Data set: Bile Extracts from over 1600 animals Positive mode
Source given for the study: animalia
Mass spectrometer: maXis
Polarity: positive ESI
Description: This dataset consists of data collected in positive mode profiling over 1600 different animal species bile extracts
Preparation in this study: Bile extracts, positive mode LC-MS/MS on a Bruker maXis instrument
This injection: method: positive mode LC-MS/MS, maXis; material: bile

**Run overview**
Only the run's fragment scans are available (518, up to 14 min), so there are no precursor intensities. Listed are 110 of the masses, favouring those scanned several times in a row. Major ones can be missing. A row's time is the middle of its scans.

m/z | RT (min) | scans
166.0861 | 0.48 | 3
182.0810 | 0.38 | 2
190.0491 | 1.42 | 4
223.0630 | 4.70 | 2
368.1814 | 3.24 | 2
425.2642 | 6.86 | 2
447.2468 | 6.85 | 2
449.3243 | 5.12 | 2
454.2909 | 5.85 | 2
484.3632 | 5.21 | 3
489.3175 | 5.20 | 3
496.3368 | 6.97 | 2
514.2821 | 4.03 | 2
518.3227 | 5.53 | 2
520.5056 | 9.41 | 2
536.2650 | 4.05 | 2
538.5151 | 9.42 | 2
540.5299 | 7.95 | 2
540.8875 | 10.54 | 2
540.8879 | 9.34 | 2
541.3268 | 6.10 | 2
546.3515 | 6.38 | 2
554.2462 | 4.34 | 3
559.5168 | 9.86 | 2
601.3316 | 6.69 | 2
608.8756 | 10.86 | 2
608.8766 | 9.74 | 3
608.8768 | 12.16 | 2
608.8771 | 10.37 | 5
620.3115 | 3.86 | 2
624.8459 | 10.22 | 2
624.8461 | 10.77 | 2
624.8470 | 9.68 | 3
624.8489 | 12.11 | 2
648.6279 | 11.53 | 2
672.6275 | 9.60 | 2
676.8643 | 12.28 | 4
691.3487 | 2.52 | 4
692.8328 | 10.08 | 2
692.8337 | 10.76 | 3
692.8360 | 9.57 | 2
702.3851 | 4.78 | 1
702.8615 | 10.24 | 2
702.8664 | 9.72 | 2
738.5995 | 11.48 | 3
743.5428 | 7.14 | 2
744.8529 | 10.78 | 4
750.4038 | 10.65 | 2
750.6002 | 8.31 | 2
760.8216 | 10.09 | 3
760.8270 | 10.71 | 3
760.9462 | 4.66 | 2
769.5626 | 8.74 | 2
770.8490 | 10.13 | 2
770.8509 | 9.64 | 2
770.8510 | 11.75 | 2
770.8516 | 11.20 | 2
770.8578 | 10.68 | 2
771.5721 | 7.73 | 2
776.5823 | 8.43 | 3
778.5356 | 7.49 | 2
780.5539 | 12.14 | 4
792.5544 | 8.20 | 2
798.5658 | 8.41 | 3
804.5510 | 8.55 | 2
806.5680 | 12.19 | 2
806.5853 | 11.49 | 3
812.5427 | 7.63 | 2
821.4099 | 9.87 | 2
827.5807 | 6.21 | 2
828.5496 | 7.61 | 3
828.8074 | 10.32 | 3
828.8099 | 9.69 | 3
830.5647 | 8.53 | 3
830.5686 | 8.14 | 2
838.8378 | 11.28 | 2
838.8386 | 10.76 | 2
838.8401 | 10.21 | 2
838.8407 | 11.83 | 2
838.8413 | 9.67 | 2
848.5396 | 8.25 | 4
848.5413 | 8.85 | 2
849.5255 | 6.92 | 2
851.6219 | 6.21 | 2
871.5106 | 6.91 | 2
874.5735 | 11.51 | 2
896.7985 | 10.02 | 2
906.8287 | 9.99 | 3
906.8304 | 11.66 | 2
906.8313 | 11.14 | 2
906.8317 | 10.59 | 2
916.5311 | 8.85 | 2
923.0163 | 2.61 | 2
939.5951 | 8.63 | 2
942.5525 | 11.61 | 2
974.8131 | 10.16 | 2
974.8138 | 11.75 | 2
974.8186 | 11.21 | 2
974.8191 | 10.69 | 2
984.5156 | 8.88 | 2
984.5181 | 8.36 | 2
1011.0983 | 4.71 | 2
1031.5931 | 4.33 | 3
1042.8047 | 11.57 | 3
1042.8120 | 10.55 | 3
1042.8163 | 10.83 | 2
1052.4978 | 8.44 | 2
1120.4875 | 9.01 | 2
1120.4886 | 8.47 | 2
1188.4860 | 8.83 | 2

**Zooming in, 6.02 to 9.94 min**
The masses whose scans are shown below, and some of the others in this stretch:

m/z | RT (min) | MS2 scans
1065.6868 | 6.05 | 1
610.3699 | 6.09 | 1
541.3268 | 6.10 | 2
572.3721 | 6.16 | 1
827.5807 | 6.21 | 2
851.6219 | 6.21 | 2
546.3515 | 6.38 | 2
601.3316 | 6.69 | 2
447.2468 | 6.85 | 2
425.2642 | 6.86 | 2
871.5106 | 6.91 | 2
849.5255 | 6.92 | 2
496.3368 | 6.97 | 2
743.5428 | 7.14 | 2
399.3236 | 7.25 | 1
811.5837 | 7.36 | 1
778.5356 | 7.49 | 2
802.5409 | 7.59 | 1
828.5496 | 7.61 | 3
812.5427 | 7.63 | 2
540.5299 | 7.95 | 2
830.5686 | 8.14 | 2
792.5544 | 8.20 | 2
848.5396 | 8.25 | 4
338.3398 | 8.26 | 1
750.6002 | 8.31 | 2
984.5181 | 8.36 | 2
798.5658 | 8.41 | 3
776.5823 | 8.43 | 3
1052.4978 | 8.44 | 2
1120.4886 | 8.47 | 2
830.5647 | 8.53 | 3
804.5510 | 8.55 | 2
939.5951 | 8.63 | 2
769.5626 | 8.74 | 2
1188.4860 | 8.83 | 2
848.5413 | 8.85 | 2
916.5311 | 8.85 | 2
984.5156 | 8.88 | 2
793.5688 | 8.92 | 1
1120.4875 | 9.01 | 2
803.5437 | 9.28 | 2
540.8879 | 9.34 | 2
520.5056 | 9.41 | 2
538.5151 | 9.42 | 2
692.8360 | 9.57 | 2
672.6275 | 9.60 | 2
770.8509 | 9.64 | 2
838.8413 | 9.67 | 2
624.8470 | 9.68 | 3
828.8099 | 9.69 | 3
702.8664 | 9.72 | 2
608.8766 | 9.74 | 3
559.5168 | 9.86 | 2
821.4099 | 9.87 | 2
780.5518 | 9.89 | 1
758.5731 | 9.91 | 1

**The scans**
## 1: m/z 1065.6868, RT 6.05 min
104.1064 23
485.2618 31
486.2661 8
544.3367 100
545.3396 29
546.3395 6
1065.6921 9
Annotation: The ion is C52H104N2NaO14P2+. Some main peaks are unassigned, so the spectrum may be mixed.

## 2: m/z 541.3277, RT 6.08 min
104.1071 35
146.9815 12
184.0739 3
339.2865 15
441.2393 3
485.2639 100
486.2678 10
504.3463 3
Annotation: Losses from the precursor: C4H8 to 485.2639. Small ions: 104.1071 C5H14NO+. Often a marker: 104.1071 (choline); isomers are possible.

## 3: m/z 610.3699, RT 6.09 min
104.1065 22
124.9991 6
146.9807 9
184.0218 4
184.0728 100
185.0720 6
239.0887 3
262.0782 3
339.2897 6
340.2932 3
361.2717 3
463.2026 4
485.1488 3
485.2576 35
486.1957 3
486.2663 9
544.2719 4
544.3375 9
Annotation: Likely formula C29H56NO10P ([M+H]+, ion C29H57NO10P+). (p = 0.98).
Peaks:
544.3375: C28H51NO7P+
339.2897: C21H39O3+
184.0728: C5H15NO4P+
124.9991: C2H6O4P+
104.1065: C5H14NO+

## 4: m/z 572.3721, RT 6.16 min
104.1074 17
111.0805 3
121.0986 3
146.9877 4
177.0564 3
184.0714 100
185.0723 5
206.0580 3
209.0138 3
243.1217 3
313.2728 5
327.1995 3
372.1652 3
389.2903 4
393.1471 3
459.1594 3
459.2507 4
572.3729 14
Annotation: Fragments are those of a lysophosphatidylcholine. Mass fits LPC 22:4, C30H54NO7P, as [M+H]+.
Peaks:
572.3729: precursor
313.2728: C19H37O3+
104.1074: C5H14NO+

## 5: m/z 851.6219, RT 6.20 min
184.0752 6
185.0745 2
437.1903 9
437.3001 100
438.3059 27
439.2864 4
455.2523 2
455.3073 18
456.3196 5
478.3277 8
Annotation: Ion formula probably C54H84NaO6+. (p = 0.83).
Chance of each structure for C27H42O3 [2M+Na]+:
diosgenin, CC1CCC2(OC1)OC1CC3C4CC=C5CC(O)CCC5(C)C4CCC3(C)C1C2C (0.29)
other (0.71)
Peaks:
439.2864: C28H39O4+
437.3001: C27H42NaO3+

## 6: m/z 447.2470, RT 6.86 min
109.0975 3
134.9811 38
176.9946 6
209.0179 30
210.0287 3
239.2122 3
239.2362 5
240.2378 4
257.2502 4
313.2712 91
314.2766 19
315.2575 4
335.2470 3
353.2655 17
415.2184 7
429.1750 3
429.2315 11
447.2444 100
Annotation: Tentatively CCCCCCCCCCCCCCCC(=O)OCC(O)COP(=O)(O)OC or a related isomer (C20H41O7P, [M+Na]+). (p = 0.59). Class: Glycerophospholipids.
Peaks:
447.2444: precursor
415.2184: C19H37NaO6P+ loss of CH4O
353.2655: C19H38NaO4+ loss of CH3O3P
313.2712: C19H37O3+
239.2362: C16H31O+
209.0179: C4H11NaO6P+
134.9811: CH5NaO4P+

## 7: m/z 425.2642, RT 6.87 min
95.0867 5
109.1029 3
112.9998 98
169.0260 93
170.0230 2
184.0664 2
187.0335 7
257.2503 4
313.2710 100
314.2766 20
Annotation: Comes out with scan 6, and the two masses fit one molecule, C20H41O7P, as [M+Na]+ there and [M+H]+ here. Tentatively CCCCCCCCCCCCCCCC(=O)OCC(O)COP(=O)(O)OC or a related isomer (C20H41O7P, [M+H]+). (p = 0.62). Class: Glycerophospholipids.
Peaks:
313.2710: C19H37O3+
169.0260: C4H10O5P+
112.9998: CH6O4P+
95.0867: C7H11+

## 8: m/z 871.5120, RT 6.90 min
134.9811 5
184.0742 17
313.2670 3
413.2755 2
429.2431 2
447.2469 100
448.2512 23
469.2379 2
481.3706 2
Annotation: Appears at about the same time as scan 6, and together they fit one molecule, C20H41O7P, as [M+Na]+ there and [2M+Na]+ here. The ion is then C40H82NaO14P2+.
Peaks:
134.9811: CH5NaO4P+

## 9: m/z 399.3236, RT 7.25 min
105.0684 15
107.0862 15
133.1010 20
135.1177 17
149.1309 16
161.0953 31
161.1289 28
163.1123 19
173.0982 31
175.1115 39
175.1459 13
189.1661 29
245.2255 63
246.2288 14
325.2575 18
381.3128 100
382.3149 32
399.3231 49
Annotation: The ion is C27H43O2+. (p = 1.00).
Chance of each structure:
CC(CCCC(C)(C)O)C1CCC2C3CC=C4CC(=O)C=CC4(C)C3CCC12C as [M+H]+ (0.29)
CC(C)C(O)CCC(C)C1CCC2C3C=CC4=CC(=O)CCC4(C)C3CCC12C as [M+H]+ (0.11)
9,10-seco-5,7,10(19),22-cholestatetraene-1,3-diol, C=C1C(=CC=C2CCCC3(C)C2CCC3C(C)C=CCC(C)C)CC(O)CC1O as [M+H]+ (0.06)
C=C(C)CCCC(C)C1CCC2C3C(O)CC4=CC(=O)CCC4(C)C3CCC12C as [M+H]+ (0.03)
7alpha,24-dihydroxycholest-4-en-3-one, CC(C)C(O)CCC(C)C1CCC2C3C(O)CC4=CC(=O)CCC4(C)C3CCC12C as [M+H-H2O]+ (0.03)
other (0.48)
Peaks:
399.3231: precursor
381.3128: C27H41O+ loss of H2O
245.2255: C18H29+
175.1115: C12H15O+
163.1123: C11H15O+
161.0953: C11H13O+
149.1309: C11H17+
135.1177: C10H15+
133.1010: C10H13+
107.0862: C8H11+
105.0684: C8H9+

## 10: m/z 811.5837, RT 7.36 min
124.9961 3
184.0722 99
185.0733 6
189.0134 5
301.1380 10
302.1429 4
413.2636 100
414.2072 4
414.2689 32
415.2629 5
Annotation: Ion formula probably C43H85N2NaO8P+. This scan alone may not settle the call.

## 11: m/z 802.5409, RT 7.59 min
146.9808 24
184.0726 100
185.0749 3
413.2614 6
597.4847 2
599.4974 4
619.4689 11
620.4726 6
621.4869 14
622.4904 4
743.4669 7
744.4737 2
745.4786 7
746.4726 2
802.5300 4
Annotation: The ion is C44H78NNaO8P+. (p = 0.94). Class: Glycerophospholipids.
Peaks:
802.5300: precursor
745.4786: C41H71NaO8P+ loss of C3H7N
743.4669: C41H69NaO8P+ loss of C3H9N
620.4726: C35H68NNaO4P+
146.9808: C2H5NaO4P+

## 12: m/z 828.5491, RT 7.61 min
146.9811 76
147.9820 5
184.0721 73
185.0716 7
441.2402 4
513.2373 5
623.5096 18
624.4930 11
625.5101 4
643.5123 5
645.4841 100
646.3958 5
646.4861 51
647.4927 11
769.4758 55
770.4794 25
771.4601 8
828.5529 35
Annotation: The ion is C46H80NNaO8P+. (p = 0.98).
Peaks:
828.5529: precursor
769.4758: C43H71NaO8P+ loss of C3H9N
623.5096: C36H73NaO4P+
513.2373: C27H39NaO6P+
146.9811: C2H5NaO4P+

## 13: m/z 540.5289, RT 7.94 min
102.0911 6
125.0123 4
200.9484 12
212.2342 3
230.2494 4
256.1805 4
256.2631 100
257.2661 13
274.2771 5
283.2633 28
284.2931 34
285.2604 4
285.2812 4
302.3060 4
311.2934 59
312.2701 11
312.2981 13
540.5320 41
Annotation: The ion is C34H70NO3+. (p = 0.99).
Peaks:
540.5320: precursor
311.2934: C20H39O2+
284.2931: C18H38NO+
283.2633: C18H35O2+
256.2631: C16H34NO+
230.2494: C14H32NO+
102.0911: C5H12NO+

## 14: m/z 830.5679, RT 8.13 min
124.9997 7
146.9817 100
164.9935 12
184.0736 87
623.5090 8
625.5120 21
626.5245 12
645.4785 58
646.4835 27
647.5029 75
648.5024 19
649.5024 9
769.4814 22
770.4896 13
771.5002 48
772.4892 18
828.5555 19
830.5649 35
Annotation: Likely the lipid PC 38:5 (C46H82NO8P, [M+Na]+). (p = 0.90).
Peaks:
830.5649: precursor
772.4892: C42H72NNaO8P+ loss of C4H10
146.9817: C2H5NaO4P+

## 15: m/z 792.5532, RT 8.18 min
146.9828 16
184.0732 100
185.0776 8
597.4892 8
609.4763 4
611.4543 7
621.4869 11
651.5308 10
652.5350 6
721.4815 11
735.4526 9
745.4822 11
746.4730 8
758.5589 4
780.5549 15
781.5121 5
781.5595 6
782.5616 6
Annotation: The ion is C45H79NO8P+. (p = 0.91). Class: Glycerophospholipids.
Peaks:
721.4815: C41H70O8P+ loss of C4H9N
184.0732: C5H15NO4P+
146.9828: C4H4O4P+

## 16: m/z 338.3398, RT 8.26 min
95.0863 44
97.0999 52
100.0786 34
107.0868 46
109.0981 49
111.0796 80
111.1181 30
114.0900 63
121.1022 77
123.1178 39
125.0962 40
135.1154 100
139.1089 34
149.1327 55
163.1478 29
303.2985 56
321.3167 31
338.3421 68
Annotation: Likely formula C22H43NO ([M+H]+, ion C22H44NO+). (p = 0.95).
Peaks:
338.3421: precursor
321.3167: C22H41O+ loss of NH3
163.1478: C12H19+
149.1327: C11H17+
135.1154: C10H15+
125.0962: C8H13O+
123.1178: C9H15+
121.1022: C9H13+
114.0900: C6H12NO+
111.0796: C7H11O+
97.0999: C7H13+
95.0863: C7H11+

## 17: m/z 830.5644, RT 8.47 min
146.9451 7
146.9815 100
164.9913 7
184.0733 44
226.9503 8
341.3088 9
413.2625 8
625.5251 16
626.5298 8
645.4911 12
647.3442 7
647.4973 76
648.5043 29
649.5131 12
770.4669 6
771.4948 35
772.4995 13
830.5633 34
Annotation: [M+Na]+ of PC 38:5, C46H82NO8P. (p = 0.90).
Peaks:
830.5633: precursor
771.4948: C43H73NaO8P+ loss of C3H9N
648.5043: C37H72NNaO4P+
625.5251: C36H75NaO4P+
164.9913: C2H7NaO5P+
146.9815: C2H5NaO4P+
146.9451: CHNaO5P+

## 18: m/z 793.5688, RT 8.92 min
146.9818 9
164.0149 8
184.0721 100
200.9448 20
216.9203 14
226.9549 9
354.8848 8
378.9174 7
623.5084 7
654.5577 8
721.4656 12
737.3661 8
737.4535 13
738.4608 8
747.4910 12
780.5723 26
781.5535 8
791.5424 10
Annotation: Ion formula probably C41H82N2O10P+. (p = 0.61).
Peaks:
654.5577: C39H77NO4P+
184.0721: C5H15NO4P+

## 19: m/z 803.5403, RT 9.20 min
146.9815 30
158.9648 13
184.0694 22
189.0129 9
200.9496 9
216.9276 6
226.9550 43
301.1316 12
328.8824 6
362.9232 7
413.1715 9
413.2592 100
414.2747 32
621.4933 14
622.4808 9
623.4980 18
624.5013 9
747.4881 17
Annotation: Ion formula probably C48H76NaO8+. Some main peaks are unassigned, so the spectrum may be mixed.

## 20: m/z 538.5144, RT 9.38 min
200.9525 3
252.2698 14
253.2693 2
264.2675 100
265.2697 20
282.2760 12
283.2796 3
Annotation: Cer 18:1;O2/16:0, C34H67NO3, [M+H]+ (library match).
Peaks:
264.2675: C18H34N+
252.2698: C17H34N+

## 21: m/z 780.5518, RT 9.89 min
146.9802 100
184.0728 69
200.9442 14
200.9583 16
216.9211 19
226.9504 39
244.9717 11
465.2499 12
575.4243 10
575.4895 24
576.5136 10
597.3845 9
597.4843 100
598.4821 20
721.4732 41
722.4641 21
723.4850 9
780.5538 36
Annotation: Likely the lipid PC 34:2 (C42H80NO8P, [M+Na]+). Another ion of the same compound would help confirm this. (p = 0.88).
Peaks:
780.5538: precursor
721.4732: C39H71NaO8P+ loss of C3H9N
597.3845: C31H59NaO7P+
146.9802: C2H5NaO4P+

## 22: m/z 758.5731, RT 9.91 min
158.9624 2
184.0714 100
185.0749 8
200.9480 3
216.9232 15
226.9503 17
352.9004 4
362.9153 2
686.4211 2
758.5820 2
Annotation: Elutes with scan 21, and the two masses fit one molecule, C42H80NO8P, as [M+Na]+ there and [M+H]+ here. That would make the ion C42H81NO8P+.

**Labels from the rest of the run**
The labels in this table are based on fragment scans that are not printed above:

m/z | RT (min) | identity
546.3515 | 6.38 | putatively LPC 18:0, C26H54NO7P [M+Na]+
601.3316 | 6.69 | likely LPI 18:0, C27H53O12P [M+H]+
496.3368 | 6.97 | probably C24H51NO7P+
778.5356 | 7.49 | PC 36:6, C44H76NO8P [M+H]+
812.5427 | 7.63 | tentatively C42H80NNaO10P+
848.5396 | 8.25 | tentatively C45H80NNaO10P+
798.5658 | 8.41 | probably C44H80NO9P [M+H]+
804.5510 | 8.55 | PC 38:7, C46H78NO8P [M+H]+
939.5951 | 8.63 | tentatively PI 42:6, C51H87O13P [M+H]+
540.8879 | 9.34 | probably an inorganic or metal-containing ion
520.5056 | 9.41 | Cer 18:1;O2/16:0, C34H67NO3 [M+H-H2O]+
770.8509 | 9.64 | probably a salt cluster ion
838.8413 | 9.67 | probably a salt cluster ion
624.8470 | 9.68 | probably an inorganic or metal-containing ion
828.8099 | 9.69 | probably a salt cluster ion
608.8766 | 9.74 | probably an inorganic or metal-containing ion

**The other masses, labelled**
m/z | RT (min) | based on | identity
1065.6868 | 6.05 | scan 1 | probably C52H104N2NaO14P2+ (the spectrum may be mixed)
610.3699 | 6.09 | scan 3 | probably C29H56NO10P [M+H]+
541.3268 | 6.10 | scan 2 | unlabelled
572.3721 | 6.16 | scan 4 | LPC 22:4, C30H54NO7P [M+H]+
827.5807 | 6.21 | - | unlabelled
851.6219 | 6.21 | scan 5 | tentatively C54H84NaO6+
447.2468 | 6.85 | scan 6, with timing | probably [M+Na]+ of the molecule that gives 425.2642 (tentatively CCCCCCCCCCCCCCCC(=O)OCC(O)COP(=O)(O)OC or an isomer)
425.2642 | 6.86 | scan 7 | tentatively CCCCCCCCCCCCCCCC(=O)OCC(O)COP(=O)(O)OC or an isomer, C20H41O7P [M+H]+
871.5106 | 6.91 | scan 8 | tentatively C40H82NaO14P2+
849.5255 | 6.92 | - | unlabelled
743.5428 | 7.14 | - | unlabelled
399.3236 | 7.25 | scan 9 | C27H43O2+
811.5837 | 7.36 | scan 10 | tentatively C43H85N2NaO8P+
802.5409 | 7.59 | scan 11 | C44H78NNaO8P+
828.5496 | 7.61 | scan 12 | C46H80NNaO8P+
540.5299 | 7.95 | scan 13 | C34H70NO3+
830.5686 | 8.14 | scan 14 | likely PC 38:5, C46H82NO8P [M+Na]+
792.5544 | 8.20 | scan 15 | C45H79NO8P+
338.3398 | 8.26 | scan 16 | probably C22H43NO [M+H]+
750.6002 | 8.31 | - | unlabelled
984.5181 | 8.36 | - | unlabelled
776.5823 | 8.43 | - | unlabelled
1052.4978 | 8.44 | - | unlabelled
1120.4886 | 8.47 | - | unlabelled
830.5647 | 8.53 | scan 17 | PC 38:5, C46H82NO8P [M+Na]+
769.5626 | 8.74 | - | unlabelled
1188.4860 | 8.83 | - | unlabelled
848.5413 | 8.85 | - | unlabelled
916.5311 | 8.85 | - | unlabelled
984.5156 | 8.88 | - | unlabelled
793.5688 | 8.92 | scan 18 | tentatively C41H82N2O10P+
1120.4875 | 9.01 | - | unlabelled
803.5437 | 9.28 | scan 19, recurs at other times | tentatively C48H76NaO8+ (the spectrum may be mixed) (perhaps background, or a peak's tail)
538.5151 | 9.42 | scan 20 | putatively Cer 18:1;O2/16:0, C34H67NO3 [M+H]+
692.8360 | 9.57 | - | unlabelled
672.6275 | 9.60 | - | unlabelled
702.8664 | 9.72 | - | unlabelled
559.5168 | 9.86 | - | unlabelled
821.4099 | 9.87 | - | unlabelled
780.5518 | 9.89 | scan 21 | likely PC 34:2, C42H80NO8P [M+Na]+
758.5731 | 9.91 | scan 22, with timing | probably [M+H]+ of the molecule that gives 780.5518 (likely PC 34:2)

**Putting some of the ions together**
- At 6.86 min, 2 masses probably come from one molecule, tentatively CCCCCCCCCCCCCCCC(=O)OCC(O)COP(=O)(O)OC or an isomer (C20H41O7P): 425.2642 [M+H]+ and 447.2468 [M+Na]+.
- At 9.89 min, 2 masses probably come from one molecule, likely PC 34:2 (C42H80NO8P): 780.5518 [M+Na]+ and 758.5731 [M+H]+.